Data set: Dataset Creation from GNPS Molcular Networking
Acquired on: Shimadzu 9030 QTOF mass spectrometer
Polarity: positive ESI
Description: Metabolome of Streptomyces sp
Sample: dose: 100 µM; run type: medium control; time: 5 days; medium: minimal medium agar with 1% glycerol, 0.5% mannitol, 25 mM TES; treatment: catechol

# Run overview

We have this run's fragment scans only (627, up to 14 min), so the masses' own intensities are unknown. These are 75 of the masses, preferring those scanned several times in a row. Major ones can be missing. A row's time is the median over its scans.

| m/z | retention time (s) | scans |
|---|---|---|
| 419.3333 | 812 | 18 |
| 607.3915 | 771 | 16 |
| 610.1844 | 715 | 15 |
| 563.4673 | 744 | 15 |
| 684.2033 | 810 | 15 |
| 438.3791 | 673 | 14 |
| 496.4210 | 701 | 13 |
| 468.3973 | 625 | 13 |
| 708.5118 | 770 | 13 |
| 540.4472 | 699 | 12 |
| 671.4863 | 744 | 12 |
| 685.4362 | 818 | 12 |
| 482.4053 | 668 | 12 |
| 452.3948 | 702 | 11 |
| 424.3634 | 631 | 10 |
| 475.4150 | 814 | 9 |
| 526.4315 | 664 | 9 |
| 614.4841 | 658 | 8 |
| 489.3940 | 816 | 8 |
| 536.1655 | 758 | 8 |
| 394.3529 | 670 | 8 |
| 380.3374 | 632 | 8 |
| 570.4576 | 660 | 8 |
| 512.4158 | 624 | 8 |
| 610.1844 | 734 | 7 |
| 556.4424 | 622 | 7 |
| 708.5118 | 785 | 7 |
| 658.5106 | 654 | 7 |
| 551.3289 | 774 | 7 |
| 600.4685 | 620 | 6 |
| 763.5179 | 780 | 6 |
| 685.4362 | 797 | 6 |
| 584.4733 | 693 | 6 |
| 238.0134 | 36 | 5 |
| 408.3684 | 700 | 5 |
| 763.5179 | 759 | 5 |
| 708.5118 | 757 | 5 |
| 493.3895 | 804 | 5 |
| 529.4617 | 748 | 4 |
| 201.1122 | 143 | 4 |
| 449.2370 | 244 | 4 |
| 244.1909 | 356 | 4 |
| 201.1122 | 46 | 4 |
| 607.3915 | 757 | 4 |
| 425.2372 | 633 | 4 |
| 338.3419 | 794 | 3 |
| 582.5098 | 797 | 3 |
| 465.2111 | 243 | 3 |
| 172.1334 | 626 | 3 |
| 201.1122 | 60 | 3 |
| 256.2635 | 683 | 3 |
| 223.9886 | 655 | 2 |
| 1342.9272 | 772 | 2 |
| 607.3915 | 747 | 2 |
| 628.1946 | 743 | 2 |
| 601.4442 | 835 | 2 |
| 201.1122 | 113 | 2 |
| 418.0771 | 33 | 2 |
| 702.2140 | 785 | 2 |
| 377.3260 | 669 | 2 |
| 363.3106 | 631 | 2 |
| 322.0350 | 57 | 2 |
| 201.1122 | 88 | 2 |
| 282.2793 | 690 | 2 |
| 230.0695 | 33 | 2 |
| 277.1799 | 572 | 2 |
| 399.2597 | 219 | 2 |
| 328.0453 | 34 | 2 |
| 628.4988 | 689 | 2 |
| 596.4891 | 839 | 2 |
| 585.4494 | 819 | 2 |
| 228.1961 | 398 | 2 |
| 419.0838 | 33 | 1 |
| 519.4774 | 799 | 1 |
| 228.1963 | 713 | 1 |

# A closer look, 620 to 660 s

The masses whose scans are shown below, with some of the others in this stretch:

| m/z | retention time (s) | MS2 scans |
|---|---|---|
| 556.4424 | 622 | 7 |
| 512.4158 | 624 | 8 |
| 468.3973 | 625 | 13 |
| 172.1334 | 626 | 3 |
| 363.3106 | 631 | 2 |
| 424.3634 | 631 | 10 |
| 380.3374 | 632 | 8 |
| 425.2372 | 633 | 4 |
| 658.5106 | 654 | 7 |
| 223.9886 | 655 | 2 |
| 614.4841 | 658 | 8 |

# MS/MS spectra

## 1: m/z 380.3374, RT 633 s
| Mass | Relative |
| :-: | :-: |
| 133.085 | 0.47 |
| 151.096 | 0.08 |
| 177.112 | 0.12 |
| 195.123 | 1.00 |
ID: [M+NH4]+ of C20H42O5; a weak lead is 3,6,9,12-Tetraoxatetracosan-1-ol, CCCCCCCCCCCCOCCOCCOCCOCCO or something close to it. Likely class: Organooxygen compounds.
Peak assignments:
151.096 C6H15O4+
195.123 C8H19O5+

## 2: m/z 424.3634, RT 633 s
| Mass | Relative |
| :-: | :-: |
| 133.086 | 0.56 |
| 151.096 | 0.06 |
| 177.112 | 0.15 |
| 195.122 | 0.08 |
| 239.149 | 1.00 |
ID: Likely Laureth-5, CCCCCCCCCCCCOCCOCCOCCOCCOCCO or a close isomer (C22H46O6, [M+NH4]+).
Peak assignments:
151.096 C6H15O4+
195.122 C8H19O5+
239.149 C10H23O6+
Chance of each structure for C22H46O6 [M+NH4]+:
Laureth-5, CCCCCCCCCCCCOCCOCCOCCOCCOCCO, p=44%
CCCCCCCCCCC(C)OCCOCCOCCOCCOCCO, p=17%
CCCCCCCCCC(CC)OCCOCCOCCOCCOCCO, p=4%
CCCCCCCC(CCCC)OCCOCCOCCOCCOCCO, p=3%
something else, p=32%

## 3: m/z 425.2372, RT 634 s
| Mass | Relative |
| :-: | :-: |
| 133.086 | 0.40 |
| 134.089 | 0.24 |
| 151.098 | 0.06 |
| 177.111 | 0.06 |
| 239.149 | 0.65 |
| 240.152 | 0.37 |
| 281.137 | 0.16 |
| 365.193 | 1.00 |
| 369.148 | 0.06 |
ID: Fragments with one fitting formula: 151.098 C7H11N4+, 133.086 C6H13O3+. Possible markers: 133.086 (polyethylene glycol unit).

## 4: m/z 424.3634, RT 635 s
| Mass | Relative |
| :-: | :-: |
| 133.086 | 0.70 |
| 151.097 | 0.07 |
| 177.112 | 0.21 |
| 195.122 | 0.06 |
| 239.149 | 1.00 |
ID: Likely Laureth-5, CCCCCCCCCCCCOCCOCCOCCOCCOCCO or a close isomer (C22H46O6, [M+NH4]+). Likely class: Organooxygen compounds.
Peak assignments:
151.097 C6H15O4+
195.122 C8H19O5+
239.149 C10H23O6+
Chance of each structure for C22H46O6 [M+NH4]+:
Laureth-5, CCCCCCCCCCCCOCCOCCOCCOCCOCCO, p=44%
CCCCCCCCCCC(C)OCCOCCOCCOCCOCCO, p=17%
CCCCCCCCCC(CC)OCCOCCOCCOCCOCCO, p=4%
CCCCCCCC(CCCC)OCCOCCOCCOCCOCCO, p=3%
something else, p=32%

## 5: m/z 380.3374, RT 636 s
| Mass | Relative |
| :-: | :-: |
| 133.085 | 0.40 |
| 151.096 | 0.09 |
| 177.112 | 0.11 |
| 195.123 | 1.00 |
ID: [M+NH4]+ of C20H42O5; a weak lead is 3,6,9,12-Tetraoxatetracosan-1-ol, CCCCCCCCCCCCOCCOCCOCCOCCO or something close to it. Likely class: Organooxygen compounds.
Peak assignments:
151.096 C6H15O4+
195.123 C8H19O5+

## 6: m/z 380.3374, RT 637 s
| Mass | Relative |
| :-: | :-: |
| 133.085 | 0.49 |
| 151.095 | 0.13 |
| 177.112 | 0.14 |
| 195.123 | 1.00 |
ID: [M+NH4]+ of C20H42O5; a weak lead is 3,6,9,12-Tetraoxatetracosan-1-ol, CCCCCCCCCCCCOCCOCCOCCOCCO or something close to it. Likely class: Organooxygen compounds.
Peak assignments:
195.123 C8H19O5+

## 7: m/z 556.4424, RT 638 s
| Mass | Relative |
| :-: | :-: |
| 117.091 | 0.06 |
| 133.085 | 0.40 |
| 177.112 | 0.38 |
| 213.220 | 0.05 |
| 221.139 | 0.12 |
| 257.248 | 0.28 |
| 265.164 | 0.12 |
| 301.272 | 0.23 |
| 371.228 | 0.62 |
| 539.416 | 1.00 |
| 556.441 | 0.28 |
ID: [M+NH4]+ of C28H58O9; a weak lead is Octaethylene glycol monododecyl ether, CCCCCCCCCCCCOCCOCCOCCOCCOCCOCCOCCOCCO or something close to it. Likely class: Organooxygen compounds.
Peak assignments:
117.091 C6H13O2+
133.085 C6H13O3+
177.112 C8H17O4+
213.220 C14H29O+
257.248 C16H33O2+
265.164 C12H25O6+
371.228 C16H35O9+
539.416 C28H59O9+ loss of NH3
556.441 C28H62NO9+ precursor

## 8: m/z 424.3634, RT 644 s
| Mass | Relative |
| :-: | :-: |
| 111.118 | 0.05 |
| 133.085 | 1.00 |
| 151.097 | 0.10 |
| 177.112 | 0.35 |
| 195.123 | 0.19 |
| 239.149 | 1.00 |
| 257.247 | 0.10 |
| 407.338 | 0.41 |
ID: Likely Laureth-5, CCCCCCCCCCCCOCCOCCOCCOCCOCCO or a close isomer (C22H46O6, [M+NH4]+).
Peak assignments:
111.118 C8H15+
151.097 C6H15O4+
195.123 C8H19O5+
239.149 C10H23O6+
Chance of each structure for C22H46O6 [M+NH4]+:
Laureth-5, CCCCCCCCCCCCOCCOCCOCCOCCOCCO, p=43%
CCCCCCCCCCC(C)OCCOCCOCCOCCOCCO, p=17%
CCCCCCCCCC(CC)OCCOCCOCCOCCOCCO, p=4%
CCCCCCCC(CCCC)OCCOCCOCCOCCOCCO, p=3%
something else, p=33%

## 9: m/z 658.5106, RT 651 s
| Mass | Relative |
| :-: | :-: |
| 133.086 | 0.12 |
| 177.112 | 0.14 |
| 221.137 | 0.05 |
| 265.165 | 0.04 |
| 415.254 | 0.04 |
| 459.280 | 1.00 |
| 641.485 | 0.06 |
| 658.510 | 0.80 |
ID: Ion C33H72NO11+, likely [M+NH4]+ of C33H68O11; structure open.
Peak assignments:
133.086 C6H13O3+
177.112 C8H17O4+
265.165 C12H25O6+
415.254 C18H39O10+
459.280 C20H43O11+
641.485 C33H69O11+ loss of NH3
658.510 C33H72NO11+ precursor
Chance of each structure for C33H68O11 [M+NH4]+:
CCCCCCCCCCCC(C)OCCOCCOCCOCCOCCOCCOCCOCCOCCOCCO, p=28%
C13-Alcohol-10-ethoxylate, CCCCCCCCCCCCCOCCOCCOCCOCCOCCOCCOCCOCCOCCOCCO, p=10%
something else, p=62%

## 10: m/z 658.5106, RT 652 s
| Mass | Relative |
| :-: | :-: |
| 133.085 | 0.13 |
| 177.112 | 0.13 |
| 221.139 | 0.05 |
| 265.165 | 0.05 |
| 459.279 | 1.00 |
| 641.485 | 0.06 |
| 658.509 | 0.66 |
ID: Ion C33H72NO11+, likely [M+NH4]+ of C33H68O11; structure open.
Peak assignments:
133.085 C6H13O3+
177.112 C8H17O4+
221.139 C10H21O5+
265.165 C12H25O6+
459.279 C20H43O11+
641.485 C33H69O11+ loss of NH3
658.509 C33H72NO11+ precursor
Chance of each structure for C33H68O11 [M+NH4]+:
CCCCCCCCCCCC(C)OCCOCCOCCOCCOCCOCCOCCOCCOCCOCCO, p=28%
C13-Alcohol-10-ethoxylate, CCCCCCCCCCCCCOCCOCCOCCOCCOCCOCCOCCOCCOCCOCCO, p=10%
something else, p=62%

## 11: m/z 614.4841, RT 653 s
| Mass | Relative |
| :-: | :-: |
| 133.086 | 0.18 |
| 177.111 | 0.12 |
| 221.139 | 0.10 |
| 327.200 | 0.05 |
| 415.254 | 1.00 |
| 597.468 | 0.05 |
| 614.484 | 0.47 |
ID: Ion C31H68NO10+, likely [M+NH4]+ of C31H64O10; structure open.
Peak assignments:
133.086 C6H13O3+
177.111 C8H17O4+
221.139 C10H21O5+
327.200 C14H31O8+
415.254 C18H39O10+
614.484 C31H68NO10+ precursor
Chance of each structure for C31H64O10 [M+NH4]+:
CCCCCCCCCCCCCOCCOCCOCCOCCOCCOCCOCCOCCOCCO, p=5%
CCCCCCCC(CCCCC)OCCOCCOCCOCCOCCOCCOCCOCCOCCO, p=5%
CCCCCCCCCCCC(C)OCCOCCOCCOCCOCCOCCOCCOCCOCCO (in silico), p=3%
something else, p=87%

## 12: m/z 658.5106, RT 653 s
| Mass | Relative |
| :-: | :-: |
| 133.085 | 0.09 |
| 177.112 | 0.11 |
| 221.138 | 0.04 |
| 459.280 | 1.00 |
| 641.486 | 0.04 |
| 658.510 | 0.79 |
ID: Ion C33H72NO11+, likely [M+NH4]+ of C33H68O11; structure open.
Peak assignments:
133.085 C6H13O3+
177.112 C8H17O4+
221.138 C10H21O5+
459.280 C20H43O11+
658.510 C33H72NO11+ precursor
Chance of each structure for C33H68O11 [M+NH4]+:
CCCCCCCCCCCC(C)OCCOCCOCCOCCOCCOCCOCCOCCOCCOCCO, p=28%
C13-Alcohol-10-ethoxylate, CCCCCCCCCCCCCOCCOCCOCCOCCOCCOCCOCCOCCOCCOCCO, p=10%
something else, p=62%

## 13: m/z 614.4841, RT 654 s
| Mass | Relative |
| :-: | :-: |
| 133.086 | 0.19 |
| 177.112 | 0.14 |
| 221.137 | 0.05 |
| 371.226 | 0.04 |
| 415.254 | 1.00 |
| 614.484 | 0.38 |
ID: Ion C31H68NO10+, likely [M+NH4]+ of C31H64O10; structure open.
Peak assignments:
133.086 C6H13O3+
177.112 C8H17O4+
371.226 C16H35O9+
415.254 C18H39O10+
614.484 C31H68NO10+ precursor
Chance of each structure for C31H64O10 [M+NH4]+:
CCCCCCCCCCCCCOCCOCCOCCOCCOCCOCCOCCOCCOCCO, p=5%
CCCCCCCC(CCCCC)OCCOCCOCCOCCOCCOCCOCCOCCOCCO, p=5%
CCCCCCCCCCCC(C)OCCOCCOCCOCCOCCOCCOCCOCCOCCO (in silico), p=3%
something else, p=87%

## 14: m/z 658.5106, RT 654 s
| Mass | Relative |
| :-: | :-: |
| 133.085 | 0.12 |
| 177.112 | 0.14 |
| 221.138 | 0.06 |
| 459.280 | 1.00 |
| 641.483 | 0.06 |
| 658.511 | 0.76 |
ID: Ion C33H72NO11+, likely [M+NH4]+ of C33H68O11; structure open.
Peak assignments:
133.085 C6H13O3+
177.112 C8H17O4+
221.138 C10H21O5+
459.280 C20H43O11+
641.483 C33H69O11+ loss of NH3
658.511 C33H72NO11+ precursor
Chance of each structure for C33H68O11 [M+NH4]+:
CCCCCCCCCCCC(C)OCCOCCOCCOCCOCCOCCOCCOCCOCCOCCO, p=28%
C13-Alcohol-10-ethoxylate, CCCCCCCCCCCCCOCCOCCOCCOCCOCCOCCOCCOCCOCCOCCO, p=10%
something else, p=62%

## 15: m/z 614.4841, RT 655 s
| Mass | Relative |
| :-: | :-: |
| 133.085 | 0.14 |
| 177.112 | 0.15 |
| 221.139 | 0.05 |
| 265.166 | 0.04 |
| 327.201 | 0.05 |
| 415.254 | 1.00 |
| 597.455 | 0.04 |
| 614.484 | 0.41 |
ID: Ion C31H68NO10+, likely [M+NH4]+ of C31H64O10; structure open.
Peak assignments:
133.085 C6H13O3+
177.112 C8H17O4+
221.139 C10H21O5+
327.201 C14H31O8+
415.254 C18H39O10+
597.455 C31H65O10+ loss of NH3
614.484 C31H68NO10+ precursor
Chance of each structure for C31H64O10 [M+NH4]+:
CCCCCCCCCCCCCOCCOCCOCCOCCOCCOCCOCCOCCOCCO, p=5%
CCCCCCCC(CCCCC)OCCOCCOCCOCCOCCOCCOCCOCCOCCO, p=5%
CCCCCCCCCCCC(C)OCCOCCOCCOCCOCCOCCOCCOCCOCCO (in silico), p=3%
something else, p=87%

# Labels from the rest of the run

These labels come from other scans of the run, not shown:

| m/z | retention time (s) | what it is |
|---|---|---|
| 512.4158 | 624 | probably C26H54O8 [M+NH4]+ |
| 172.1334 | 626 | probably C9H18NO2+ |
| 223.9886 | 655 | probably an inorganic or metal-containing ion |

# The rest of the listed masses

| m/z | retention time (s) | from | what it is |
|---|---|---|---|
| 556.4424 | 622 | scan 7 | tentatively Octaethylene glycol monododecyl ether or an isomer, C28H58O9 [M+NH4]+, usually a lab contaminant |
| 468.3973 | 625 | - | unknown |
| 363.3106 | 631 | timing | probably [M+H]+ of the molecule that gives 380.3374 (tentatively 3,6,9,12-Tetraoxatetracosan-1-ol or an isomer), usually a lab contaminant |
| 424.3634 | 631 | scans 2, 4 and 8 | likely Laureth-5 or an isomer, C22H46O6 [M+NH4]+, usually a lab contaminant |
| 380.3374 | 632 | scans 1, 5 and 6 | tentatively 3,6,9,12-Tetraoxatetracosan-1-ol or an isomer, C20H42O5 [M+NH4]+, usually a lab contaminant |
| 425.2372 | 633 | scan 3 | unknown |
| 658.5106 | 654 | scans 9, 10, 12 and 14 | probably C33H68O11 [M+NH4]+, in a PEG-type series, so probably a contaminant |
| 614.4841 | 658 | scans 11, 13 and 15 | probably C31H64O10 [M+NH4]+, in a PEG-type series, so probably a contaminant |

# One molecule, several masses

- At 632 s, 2 masses probably come from one molecule, tentatively 3,6,9,12-Tetraoxatetracosan-1-ol or an isomer (C20H42O5), usually a lab contaminant: 380.3374 [M+NH4]+ and 363.3106 [M+H]+.